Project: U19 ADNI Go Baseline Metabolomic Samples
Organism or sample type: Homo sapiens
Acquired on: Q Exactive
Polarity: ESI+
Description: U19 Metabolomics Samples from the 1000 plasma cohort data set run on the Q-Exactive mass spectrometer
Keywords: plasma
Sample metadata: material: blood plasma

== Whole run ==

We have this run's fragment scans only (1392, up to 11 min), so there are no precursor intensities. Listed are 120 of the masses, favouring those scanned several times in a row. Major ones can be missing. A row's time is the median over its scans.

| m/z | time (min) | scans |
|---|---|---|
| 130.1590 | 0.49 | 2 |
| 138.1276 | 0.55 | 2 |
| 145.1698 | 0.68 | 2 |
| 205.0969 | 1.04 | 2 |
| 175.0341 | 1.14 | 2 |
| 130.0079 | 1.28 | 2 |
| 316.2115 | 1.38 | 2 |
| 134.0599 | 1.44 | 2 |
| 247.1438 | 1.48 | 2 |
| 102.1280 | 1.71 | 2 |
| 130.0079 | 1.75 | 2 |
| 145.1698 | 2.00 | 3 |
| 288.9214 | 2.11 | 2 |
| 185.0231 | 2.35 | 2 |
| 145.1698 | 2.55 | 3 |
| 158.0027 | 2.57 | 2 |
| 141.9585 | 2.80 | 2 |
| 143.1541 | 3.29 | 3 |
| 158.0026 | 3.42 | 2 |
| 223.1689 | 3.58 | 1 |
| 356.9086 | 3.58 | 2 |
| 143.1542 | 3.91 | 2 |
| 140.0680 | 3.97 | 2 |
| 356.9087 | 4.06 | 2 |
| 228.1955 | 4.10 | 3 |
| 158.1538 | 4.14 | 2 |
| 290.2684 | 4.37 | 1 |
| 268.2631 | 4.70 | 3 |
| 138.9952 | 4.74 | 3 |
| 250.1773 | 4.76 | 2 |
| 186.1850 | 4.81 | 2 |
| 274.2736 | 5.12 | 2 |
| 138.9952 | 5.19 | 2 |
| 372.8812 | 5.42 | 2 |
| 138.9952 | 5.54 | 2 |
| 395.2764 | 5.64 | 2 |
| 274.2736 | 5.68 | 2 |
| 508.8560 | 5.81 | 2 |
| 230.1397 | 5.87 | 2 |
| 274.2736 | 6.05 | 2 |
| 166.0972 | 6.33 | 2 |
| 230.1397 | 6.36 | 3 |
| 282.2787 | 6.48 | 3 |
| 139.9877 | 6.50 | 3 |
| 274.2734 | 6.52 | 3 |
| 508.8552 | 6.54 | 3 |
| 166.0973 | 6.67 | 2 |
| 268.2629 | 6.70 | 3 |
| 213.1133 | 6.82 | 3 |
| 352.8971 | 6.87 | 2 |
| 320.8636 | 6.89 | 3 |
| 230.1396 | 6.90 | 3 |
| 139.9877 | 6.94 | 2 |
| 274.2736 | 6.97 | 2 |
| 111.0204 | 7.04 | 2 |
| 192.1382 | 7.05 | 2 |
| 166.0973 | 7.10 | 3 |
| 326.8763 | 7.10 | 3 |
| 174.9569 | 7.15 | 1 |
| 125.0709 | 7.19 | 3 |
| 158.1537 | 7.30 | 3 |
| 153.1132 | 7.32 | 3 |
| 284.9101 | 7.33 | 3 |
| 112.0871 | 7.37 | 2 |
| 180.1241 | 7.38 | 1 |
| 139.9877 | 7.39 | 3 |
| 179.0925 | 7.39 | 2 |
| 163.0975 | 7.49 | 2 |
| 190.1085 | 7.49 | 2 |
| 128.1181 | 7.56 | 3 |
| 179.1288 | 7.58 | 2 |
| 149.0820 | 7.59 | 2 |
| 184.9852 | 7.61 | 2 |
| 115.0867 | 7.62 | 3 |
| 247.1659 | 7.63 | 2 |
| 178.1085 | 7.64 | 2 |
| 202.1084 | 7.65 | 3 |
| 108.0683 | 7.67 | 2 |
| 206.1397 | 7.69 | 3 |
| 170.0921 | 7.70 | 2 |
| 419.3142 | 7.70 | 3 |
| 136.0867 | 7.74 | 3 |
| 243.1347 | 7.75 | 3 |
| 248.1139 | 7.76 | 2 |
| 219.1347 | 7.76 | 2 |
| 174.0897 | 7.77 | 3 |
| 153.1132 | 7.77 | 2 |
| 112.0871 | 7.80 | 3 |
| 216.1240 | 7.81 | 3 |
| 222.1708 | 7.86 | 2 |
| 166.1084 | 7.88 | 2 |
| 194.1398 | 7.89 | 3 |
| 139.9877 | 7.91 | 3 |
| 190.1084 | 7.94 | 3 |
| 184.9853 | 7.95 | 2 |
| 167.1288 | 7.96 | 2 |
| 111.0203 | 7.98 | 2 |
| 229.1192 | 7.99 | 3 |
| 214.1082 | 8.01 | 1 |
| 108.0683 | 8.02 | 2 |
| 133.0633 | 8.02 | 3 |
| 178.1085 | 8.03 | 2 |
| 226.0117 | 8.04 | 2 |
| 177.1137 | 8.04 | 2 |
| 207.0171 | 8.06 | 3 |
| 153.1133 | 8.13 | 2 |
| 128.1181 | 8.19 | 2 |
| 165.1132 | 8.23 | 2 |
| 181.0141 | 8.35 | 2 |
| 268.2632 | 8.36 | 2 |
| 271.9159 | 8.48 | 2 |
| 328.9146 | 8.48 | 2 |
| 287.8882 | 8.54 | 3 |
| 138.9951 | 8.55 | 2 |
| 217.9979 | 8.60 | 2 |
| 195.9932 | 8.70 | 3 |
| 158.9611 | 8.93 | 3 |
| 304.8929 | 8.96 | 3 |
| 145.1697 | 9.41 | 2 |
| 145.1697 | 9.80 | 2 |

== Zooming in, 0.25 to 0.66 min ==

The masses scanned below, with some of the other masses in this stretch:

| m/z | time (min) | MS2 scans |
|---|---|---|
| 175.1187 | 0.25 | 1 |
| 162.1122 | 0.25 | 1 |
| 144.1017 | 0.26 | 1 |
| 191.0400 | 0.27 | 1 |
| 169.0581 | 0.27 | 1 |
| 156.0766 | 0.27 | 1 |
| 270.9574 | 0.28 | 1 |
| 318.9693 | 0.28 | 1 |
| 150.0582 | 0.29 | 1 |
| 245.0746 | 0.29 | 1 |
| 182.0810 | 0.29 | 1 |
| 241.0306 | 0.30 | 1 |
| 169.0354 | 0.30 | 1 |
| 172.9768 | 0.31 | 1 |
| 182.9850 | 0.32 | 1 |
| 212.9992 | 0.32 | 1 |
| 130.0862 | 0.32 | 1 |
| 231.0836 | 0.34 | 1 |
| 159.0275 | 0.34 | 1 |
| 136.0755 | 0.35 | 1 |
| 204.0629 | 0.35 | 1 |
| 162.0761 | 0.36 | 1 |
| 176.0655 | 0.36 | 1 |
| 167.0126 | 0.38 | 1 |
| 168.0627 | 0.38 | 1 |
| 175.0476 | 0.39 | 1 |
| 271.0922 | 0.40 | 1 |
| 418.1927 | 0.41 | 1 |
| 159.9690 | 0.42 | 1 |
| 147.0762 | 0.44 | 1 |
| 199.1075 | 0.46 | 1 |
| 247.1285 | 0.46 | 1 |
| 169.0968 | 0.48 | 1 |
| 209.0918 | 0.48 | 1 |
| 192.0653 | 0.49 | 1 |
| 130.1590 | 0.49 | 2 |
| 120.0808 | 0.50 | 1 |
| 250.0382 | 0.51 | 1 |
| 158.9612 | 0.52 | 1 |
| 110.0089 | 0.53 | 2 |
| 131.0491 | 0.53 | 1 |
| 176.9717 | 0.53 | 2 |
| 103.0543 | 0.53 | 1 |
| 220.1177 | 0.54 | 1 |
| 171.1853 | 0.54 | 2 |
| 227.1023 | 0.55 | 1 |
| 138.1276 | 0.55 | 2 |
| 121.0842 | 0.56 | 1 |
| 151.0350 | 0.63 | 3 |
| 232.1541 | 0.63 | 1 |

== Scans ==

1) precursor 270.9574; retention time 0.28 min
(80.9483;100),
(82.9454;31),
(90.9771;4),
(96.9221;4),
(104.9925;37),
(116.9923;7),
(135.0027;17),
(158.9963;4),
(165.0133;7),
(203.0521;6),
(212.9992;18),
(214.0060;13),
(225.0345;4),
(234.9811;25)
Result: Reads as inorganic or metal-containing ion. This scan alone may not settle the call.

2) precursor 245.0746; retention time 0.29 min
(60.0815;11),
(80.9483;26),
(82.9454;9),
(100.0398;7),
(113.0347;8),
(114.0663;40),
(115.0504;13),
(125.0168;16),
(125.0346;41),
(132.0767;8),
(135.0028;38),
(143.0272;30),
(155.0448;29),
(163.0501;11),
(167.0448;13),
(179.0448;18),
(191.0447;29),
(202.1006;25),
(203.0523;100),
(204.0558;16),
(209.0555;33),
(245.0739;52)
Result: C7H14N2NaO6+; most likely C7H14N2O6 as [M+Na]+. No structure assigned. Class: Organooxygen compounds. This ion alone may not settle the call.
Peaks:
  60.0815 C3H10N+ (C4H4NNaO6 lost)
  100.0398 C4H6NO2+ (C3H8NNaO4 lost)
  113.0347 C4H5N2O2+
  115.0504 C4H7N2O2+ (C3H7NaO4 lost)
  125.0346 C5H5N2O2+
  135.0028 C2H3N2O5+ (C5H11NaO lost)
  155.0448 C6H7N2O3+
  167.0448 C7H7N2O3+
  203.0523 C6H12NaO6+ (CH2N2 lost)
  245.0739 C7H14N2NaO6+ (precursor)

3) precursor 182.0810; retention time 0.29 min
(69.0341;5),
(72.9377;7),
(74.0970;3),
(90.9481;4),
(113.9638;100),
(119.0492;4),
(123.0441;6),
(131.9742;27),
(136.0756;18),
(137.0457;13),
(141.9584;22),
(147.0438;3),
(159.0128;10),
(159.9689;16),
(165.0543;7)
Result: Ion formula C9H12NO3+; adduct and structure open. Much of the strong signal is not assigned to this ion.

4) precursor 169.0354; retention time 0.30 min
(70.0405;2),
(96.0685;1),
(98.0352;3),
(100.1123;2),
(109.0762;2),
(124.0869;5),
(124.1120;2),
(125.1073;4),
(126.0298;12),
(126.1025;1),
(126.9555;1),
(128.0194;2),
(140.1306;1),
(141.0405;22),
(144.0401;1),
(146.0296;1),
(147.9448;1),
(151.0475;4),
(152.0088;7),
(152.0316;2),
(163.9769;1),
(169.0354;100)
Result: [M+H]+ of C5H4N4O3, probably Uric acid, O=c1[nH]c(=O)c2[nH]c(O)nc2[nH]1. Class: Imidazopyrimidines.
Ranked candidates for C5H4N4O3 [M+H]+:
  0.78 Uric acid, O=c1[nH]c(=O)c2[nH]c(O)nc2[nH]1
  0.05 2,4-dihydro-1H-pyrazolo[4,3-d]pyrimidine-3,5,7-trione, O=c1[nH]c(=O)c2[nH][nH]c(=O)c2[nH]1
  0.17 not listed
Peaks:
  98.0352 C3H4N3O+ (C2HNO2 lost)
  126.0298 C4H4N3O2+ (HNCO lost)
  141.0405 C4H5N4O2+ (CO lost)
  169.0354 C5H5N4O3+ (precursor)

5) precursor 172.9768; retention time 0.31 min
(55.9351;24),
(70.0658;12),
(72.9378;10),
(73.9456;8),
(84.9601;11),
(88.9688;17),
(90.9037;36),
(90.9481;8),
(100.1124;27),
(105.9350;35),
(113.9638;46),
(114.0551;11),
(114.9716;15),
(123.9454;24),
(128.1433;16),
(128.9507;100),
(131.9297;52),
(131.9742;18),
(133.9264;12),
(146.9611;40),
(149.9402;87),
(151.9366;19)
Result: Reads as inorganic or metal-containing ion.

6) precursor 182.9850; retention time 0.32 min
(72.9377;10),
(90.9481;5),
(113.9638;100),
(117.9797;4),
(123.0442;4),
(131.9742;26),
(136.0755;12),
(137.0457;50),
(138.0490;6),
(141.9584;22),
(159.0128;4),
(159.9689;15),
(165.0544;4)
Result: Reads as inorganic or metal-containing ion.

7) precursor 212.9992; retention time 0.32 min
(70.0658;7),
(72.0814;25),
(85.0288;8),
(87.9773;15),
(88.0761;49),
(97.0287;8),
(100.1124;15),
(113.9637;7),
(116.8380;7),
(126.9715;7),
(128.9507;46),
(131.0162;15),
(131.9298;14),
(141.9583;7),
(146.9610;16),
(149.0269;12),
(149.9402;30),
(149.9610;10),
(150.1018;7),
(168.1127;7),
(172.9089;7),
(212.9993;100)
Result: Comes out with scan 4, and together they fit one molecule, C5H4N4O3, as [M+H]+ there and [M+2Na-H]+ here. Without that clue: Reads as inorganic or metal-containing ion.

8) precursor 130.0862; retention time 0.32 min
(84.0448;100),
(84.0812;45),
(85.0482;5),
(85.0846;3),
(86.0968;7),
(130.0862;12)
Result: Tentatively Pipecolic acid, O=C(O)C1CCCCN1 (C6H11NO2, [M+H]+).
Ranked candidates for C6H11NO2 [M+H]+:
  0.68 Pipecolic acid, O=C(O)C1CCCCN1
  0.32 not listed
Peaks:
  84.0448 C4H6NO+ (C2H6O lost)
  84.0812 C5H10N+ (CH2O2 lost)
  86.0968 C5H12N+ (CO2 lost)
  130.0862 C6H12NO2+ (precursor)

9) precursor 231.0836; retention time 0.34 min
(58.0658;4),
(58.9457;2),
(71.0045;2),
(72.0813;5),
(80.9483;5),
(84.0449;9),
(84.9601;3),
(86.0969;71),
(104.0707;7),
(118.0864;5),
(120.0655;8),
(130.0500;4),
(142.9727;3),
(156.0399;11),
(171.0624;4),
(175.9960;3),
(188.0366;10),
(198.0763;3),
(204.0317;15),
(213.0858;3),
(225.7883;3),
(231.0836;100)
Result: Small ions: 120.0655 C4H10NO3+.

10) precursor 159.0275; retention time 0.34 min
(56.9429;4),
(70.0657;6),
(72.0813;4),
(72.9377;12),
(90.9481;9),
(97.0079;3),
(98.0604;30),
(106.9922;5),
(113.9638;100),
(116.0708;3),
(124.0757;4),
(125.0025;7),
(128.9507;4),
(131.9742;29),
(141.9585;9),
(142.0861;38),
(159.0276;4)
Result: Reads as inorganic or metal-containing ion. This scan alone may not settle the call.

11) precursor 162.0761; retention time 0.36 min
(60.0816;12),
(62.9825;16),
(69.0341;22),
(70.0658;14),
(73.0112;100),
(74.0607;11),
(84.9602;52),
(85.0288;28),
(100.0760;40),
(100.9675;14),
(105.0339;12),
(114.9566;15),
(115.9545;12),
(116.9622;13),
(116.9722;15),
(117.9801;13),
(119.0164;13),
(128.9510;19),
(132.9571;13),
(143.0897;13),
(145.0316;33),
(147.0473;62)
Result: Ion formula probably C6H12NO4+. Much of the strong signal is not assigned to this ion.

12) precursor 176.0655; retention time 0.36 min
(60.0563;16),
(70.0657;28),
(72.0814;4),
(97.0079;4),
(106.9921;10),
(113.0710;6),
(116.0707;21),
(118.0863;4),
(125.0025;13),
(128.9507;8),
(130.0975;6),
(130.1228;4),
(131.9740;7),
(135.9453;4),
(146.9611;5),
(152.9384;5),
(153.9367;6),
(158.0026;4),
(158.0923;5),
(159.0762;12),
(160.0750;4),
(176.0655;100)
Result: Small ions: 113.0710 C5H9N2O+.

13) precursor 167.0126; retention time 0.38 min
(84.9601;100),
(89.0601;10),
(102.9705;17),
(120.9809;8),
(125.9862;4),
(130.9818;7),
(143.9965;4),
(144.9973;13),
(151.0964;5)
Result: Reads as inorganic or metal-containing ion.

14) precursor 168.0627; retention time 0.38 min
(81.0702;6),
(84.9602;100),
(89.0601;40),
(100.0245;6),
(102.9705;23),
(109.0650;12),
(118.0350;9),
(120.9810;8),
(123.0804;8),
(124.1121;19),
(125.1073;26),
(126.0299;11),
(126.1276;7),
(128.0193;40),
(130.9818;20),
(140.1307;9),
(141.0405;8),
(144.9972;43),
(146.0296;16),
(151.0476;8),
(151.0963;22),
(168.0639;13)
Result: Ion formula C6H11NNaO3+; adduct and structure open. This ion alone may not settle the call. Much of the strong signal is not assigned to this ion.

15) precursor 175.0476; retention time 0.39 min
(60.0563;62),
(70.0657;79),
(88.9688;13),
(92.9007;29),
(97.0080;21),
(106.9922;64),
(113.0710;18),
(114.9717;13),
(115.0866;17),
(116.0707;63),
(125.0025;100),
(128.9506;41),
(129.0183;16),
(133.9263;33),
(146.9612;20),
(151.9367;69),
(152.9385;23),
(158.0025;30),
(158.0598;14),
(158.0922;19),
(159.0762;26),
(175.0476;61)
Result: Ion formula probably C7H8N2NaO2+. This ion alone may not settle the call. Much of the strong signal is not assigned to this ion.

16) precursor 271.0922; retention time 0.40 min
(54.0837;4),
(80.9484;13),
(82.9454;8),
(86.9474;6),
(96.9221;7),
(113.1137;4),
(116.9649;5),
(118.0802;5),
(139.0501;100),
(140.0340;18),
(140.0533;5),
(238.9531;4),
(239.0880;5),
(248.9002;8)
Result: Ion formula probably C11H15N2O6+. This spectrum alone may not be enough to confirm it.
Peaks:
  139.0501 C6H7N2O2+ (C5H8O4 lost)
  140.0340 C6H6NO3+ (C5H9NO3 lost)

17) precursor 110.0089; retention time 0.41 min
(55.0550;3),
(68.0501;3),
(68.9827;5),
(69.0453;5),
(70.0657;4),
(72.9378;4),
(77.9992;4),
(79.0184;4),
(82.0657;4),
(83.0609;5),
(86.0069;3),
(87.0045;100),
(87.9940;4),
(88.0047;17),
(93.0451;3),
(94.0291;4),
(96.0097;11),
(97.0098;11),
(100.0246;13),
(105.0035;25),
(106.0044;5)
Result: Probably not a sample metabolite as such: magnesium adduct ion, MgC3H4NO2+.

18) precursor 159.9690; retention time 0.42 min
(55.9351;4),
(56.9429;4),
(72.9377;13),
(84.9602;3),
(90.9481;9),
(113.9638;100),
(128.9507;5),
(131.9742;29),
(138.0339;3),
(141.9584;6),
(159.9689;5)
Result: Reads as inorganic or metal-containing ion.

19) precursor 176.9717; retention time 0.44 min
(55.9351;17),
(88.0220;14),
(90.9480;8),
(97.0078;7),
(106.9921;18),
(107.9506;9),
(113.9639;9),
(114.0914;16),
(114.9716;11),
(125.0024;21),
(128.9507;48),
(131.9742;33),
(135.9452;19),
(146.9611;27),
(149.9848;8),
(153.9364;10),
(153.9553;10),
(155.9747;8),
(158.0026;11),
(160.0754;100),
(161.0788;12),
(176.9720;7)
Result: Probably not a sample metabolite as such: iron adduct ion, FeC3H7NO4+.

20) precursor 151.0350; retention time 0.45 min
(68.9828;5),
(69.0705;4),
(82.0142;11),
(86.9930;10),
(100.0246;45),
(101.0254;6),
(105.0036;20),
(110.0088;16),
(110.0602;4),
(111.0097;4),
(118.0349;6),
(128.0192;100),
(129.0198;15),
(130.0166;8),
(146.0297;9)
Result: Probably not a sample metabolite as such: magnesium adduct ion, MgC5H7N2O2+.

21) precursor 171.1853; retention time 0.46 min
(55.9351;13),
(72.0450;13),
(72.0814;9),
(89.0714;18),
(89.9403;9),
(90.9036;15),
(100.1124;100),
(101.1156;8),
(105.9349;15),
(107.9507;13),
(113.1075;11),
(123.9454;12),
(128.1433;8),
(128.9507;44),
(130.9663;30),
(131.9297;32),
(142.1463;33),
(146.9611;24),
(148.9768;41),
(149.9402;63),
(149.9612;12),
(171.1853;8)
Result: C10H23N2+; most likely C10H22N2 as [M+H]+. No structure assigned. Much of the strong signal is not assigned to this ion.

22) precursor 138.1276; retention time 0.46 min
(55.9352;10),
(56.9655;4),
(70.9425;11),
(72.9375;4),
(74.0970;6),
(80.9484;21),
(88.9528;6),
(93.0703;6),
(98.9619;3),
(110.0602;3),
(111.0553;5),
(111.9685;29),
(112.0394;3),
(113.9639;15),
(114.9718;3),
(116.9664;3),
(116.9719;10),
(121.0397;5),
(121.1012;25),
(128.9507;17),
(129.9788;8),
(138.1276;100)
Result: Ion formula C9H16N+; adduct and structure open.

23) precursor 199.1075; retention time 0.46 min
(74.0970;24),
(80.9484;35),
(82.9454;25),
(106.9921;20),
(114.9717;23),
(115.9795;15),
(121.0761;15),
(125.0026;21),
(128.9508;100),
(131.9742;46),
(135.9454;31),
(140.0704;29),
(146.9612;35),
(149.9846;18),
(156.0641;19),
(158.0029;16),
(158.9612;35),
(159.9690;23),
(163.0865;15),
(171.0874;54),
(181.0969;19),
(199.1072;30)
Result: C9H15N2O3+; most likely C9H14N2O3 as [M+H]+. No structure assigned. Much of the strong signal is not assigned to this ion.

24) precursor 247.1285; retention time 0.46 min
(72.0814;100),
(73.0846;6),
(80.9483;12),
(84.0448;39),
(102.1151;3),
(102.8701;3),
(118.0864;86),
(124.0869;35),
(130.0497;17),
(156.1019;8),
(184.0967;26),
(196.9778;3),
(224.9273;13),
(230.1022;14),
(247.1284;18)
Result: Tentatively gamma-glutamylvaline, CC(C)C(NC(=O)CCC(N)C(=O)O)C(=O)O (C10H18N2O5, [M+H]+). Class: Carboxylic acids and derivatives.
Ranked candidates for C10H18N2O5 [M+H]+:
  0.69 gamma-glutamylvaline, CC(C)C(NC(=O)CCC(N)C(=O)O)C(=O)O
  0.04 2-amino-5-[[(1S)-1-carboxybutyl]amino]-5-oxopentanoic acid, CCCC(NC(=O)CCC(N)C(=O)O)C(=O)O
  0.27 not listed
Peaks:
  72.0814 C4H10N+ (C6H9NO5 lost)
  84.0448 C4H6NO+ (C6H13NO4 lost)
  118.0864 C5H12NO2+ (C5H7NO3 lost)
  130.0497 C5H8NO3+ (C5H11NO2 lost)
  156.1019 C8H14NO2+ (C2H5NO3 lost)
  184.0967 C9H14NO3+ (CH5NO2 lost)
  230.1022 C10H16NO5+ (NH3 lost)
  247.1284 C10H19N2O5+ (precursor)

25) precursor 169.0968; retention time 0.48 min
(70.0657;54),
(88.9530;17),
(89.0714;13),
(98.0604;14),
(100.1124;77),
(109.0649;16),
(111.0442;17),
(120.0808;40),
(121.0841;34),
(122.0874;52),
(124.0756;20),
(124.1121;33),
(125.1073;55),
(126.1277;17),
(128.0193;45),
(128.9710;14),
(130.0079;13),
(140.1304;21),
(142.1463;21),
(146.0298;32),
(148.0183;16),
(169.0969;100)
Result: Ion formula C8H13N2O2+; adduct and structure open.

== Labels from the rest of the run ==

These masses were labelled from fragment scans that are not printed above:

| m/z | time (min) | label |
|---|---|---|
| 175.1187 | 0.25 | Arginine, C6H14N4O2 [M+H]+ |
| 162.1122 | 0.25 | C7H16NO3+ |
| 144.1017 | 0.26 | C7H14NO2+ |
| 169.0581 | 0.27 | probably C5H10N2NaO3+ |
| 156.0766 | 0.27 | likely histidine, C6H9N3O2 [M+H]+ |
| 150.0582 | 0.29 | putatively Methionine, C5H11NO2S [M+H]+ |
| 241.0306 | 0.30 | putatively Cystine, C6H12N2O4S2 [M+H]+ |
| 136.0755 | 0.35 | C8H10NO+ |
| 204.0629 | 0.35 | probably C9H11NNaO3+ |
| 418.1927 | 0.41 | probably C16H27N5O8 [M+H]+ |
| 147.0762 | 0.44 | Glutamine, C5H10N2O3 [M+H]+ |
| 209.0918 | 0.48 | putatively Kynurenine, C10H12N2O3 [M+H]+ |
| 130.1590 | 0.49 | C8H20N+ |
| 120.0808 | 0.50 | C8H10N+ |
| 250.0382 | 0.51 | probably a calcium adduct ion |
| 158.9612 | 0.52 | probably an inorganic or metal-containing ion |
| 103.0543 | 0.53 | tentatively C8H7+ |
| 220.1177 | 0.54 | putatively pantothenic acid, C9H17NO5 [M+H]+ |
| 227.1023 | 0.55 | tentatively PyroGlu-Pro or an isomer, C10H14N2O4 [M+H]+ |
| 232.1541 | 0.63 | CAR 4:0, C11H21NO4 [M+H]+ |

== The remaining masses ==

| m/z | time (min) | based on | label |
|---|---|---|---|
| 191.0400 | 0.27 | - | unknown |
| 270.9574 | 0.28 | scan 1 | probably an inorganic or metal-containing ion |
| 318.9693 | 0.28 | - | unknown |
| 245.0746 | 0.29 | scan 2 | probably C7H14N2O6 [M+Na]+ |
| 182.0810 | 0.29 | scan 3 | probably C9H12NO3+ (the spectrum may be mixed) |
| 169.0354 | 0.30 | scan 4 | likely Uric acid, C5H4N4O3 [M+H]+ |
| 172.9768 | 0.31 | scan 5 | probably an inorganic or metal-containing ion |
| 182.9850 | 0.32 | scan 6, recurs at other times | probably an inorganic or metal-containing ion (perhaps background, or a peak's tail) |
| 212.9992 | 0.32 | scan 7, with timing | probably [M+2Na-H]+ of the molecule that gives 169.0354 (likely Uric acid) |
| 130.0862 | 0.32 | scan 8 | tentatively Pipecolic acid, C6H11NO2 [M+H]+ |
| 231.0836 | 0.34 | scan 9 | unknown |
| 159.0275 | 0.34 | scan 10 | probably an inorganic or metal-containing ion |
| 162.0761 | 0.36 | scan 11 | tentatively C6H12NO4+ (the spectrum may be mixed) |
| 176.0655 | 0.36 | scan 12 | unknown |
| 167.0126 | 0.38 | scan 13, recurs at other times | probably an inorganic or metal-containing ion (perhaps background, or a peak's tail) |
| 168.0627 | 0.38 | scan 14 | probably C6H11NNaO3+ (the spectrum may be mixed) |
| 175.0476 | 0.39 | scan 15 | tentatively C7H8N2NaO2+ (the spectrum may be mixed) |
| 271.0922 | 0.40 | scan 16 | tentatively C11H15N2O6+ |
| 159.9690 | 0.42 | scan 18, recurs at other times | probably an inorganic or metal-containing ion (perhaps background, or a peak's tail) |
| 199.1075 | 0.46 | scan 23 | probably C9H14N2O3 [M+H]+ (the spectrum may be mixed) |
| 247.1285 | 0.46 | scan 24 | tentatively gamma-glutamylvaline, C10H18N2O5 [M+H]+ |
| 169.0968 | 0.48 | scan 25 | probably C8H13N2O2+ |
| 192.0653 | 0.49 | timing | probably [M+H-NH3]+ of the molecule that gives 209.0918 (putatively Kynurenine) |
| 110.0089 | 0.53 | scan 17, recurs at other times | probably a magnesium adduct ion (perhaps background, or a peak's tail) |
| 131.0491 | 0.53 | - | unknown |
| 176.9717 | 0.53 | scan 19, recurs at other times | probably an iron adduct ion (perhaps background, or a peak's tail) |
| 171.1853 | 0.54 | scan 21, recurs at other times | probably C10H22N2 [M+H]+ (the spectrum may be mixed) (perhaps background, or a peak's tail) |
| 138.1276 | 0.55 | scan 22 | probably C9H16N+ |
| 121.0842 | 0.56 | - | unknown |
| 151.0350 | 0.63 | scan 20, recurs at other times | probably a magnesium adduct ion (perhaps background, or a peak's tail) |

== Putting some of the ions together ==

- At 0.30 min, 2 masses probably come from one molecule, likely Uric acid (C5H4N4O3): 169.0354 [M+H]+ and 212.9992 [M+2Na-H]+.
- At 0.48 min, 2 masses probably come from one molecule, putatively Kynurenine (C10H12N2O3): 209.0918 [M+H]+ and 192.0653 [M+H-NH3]+.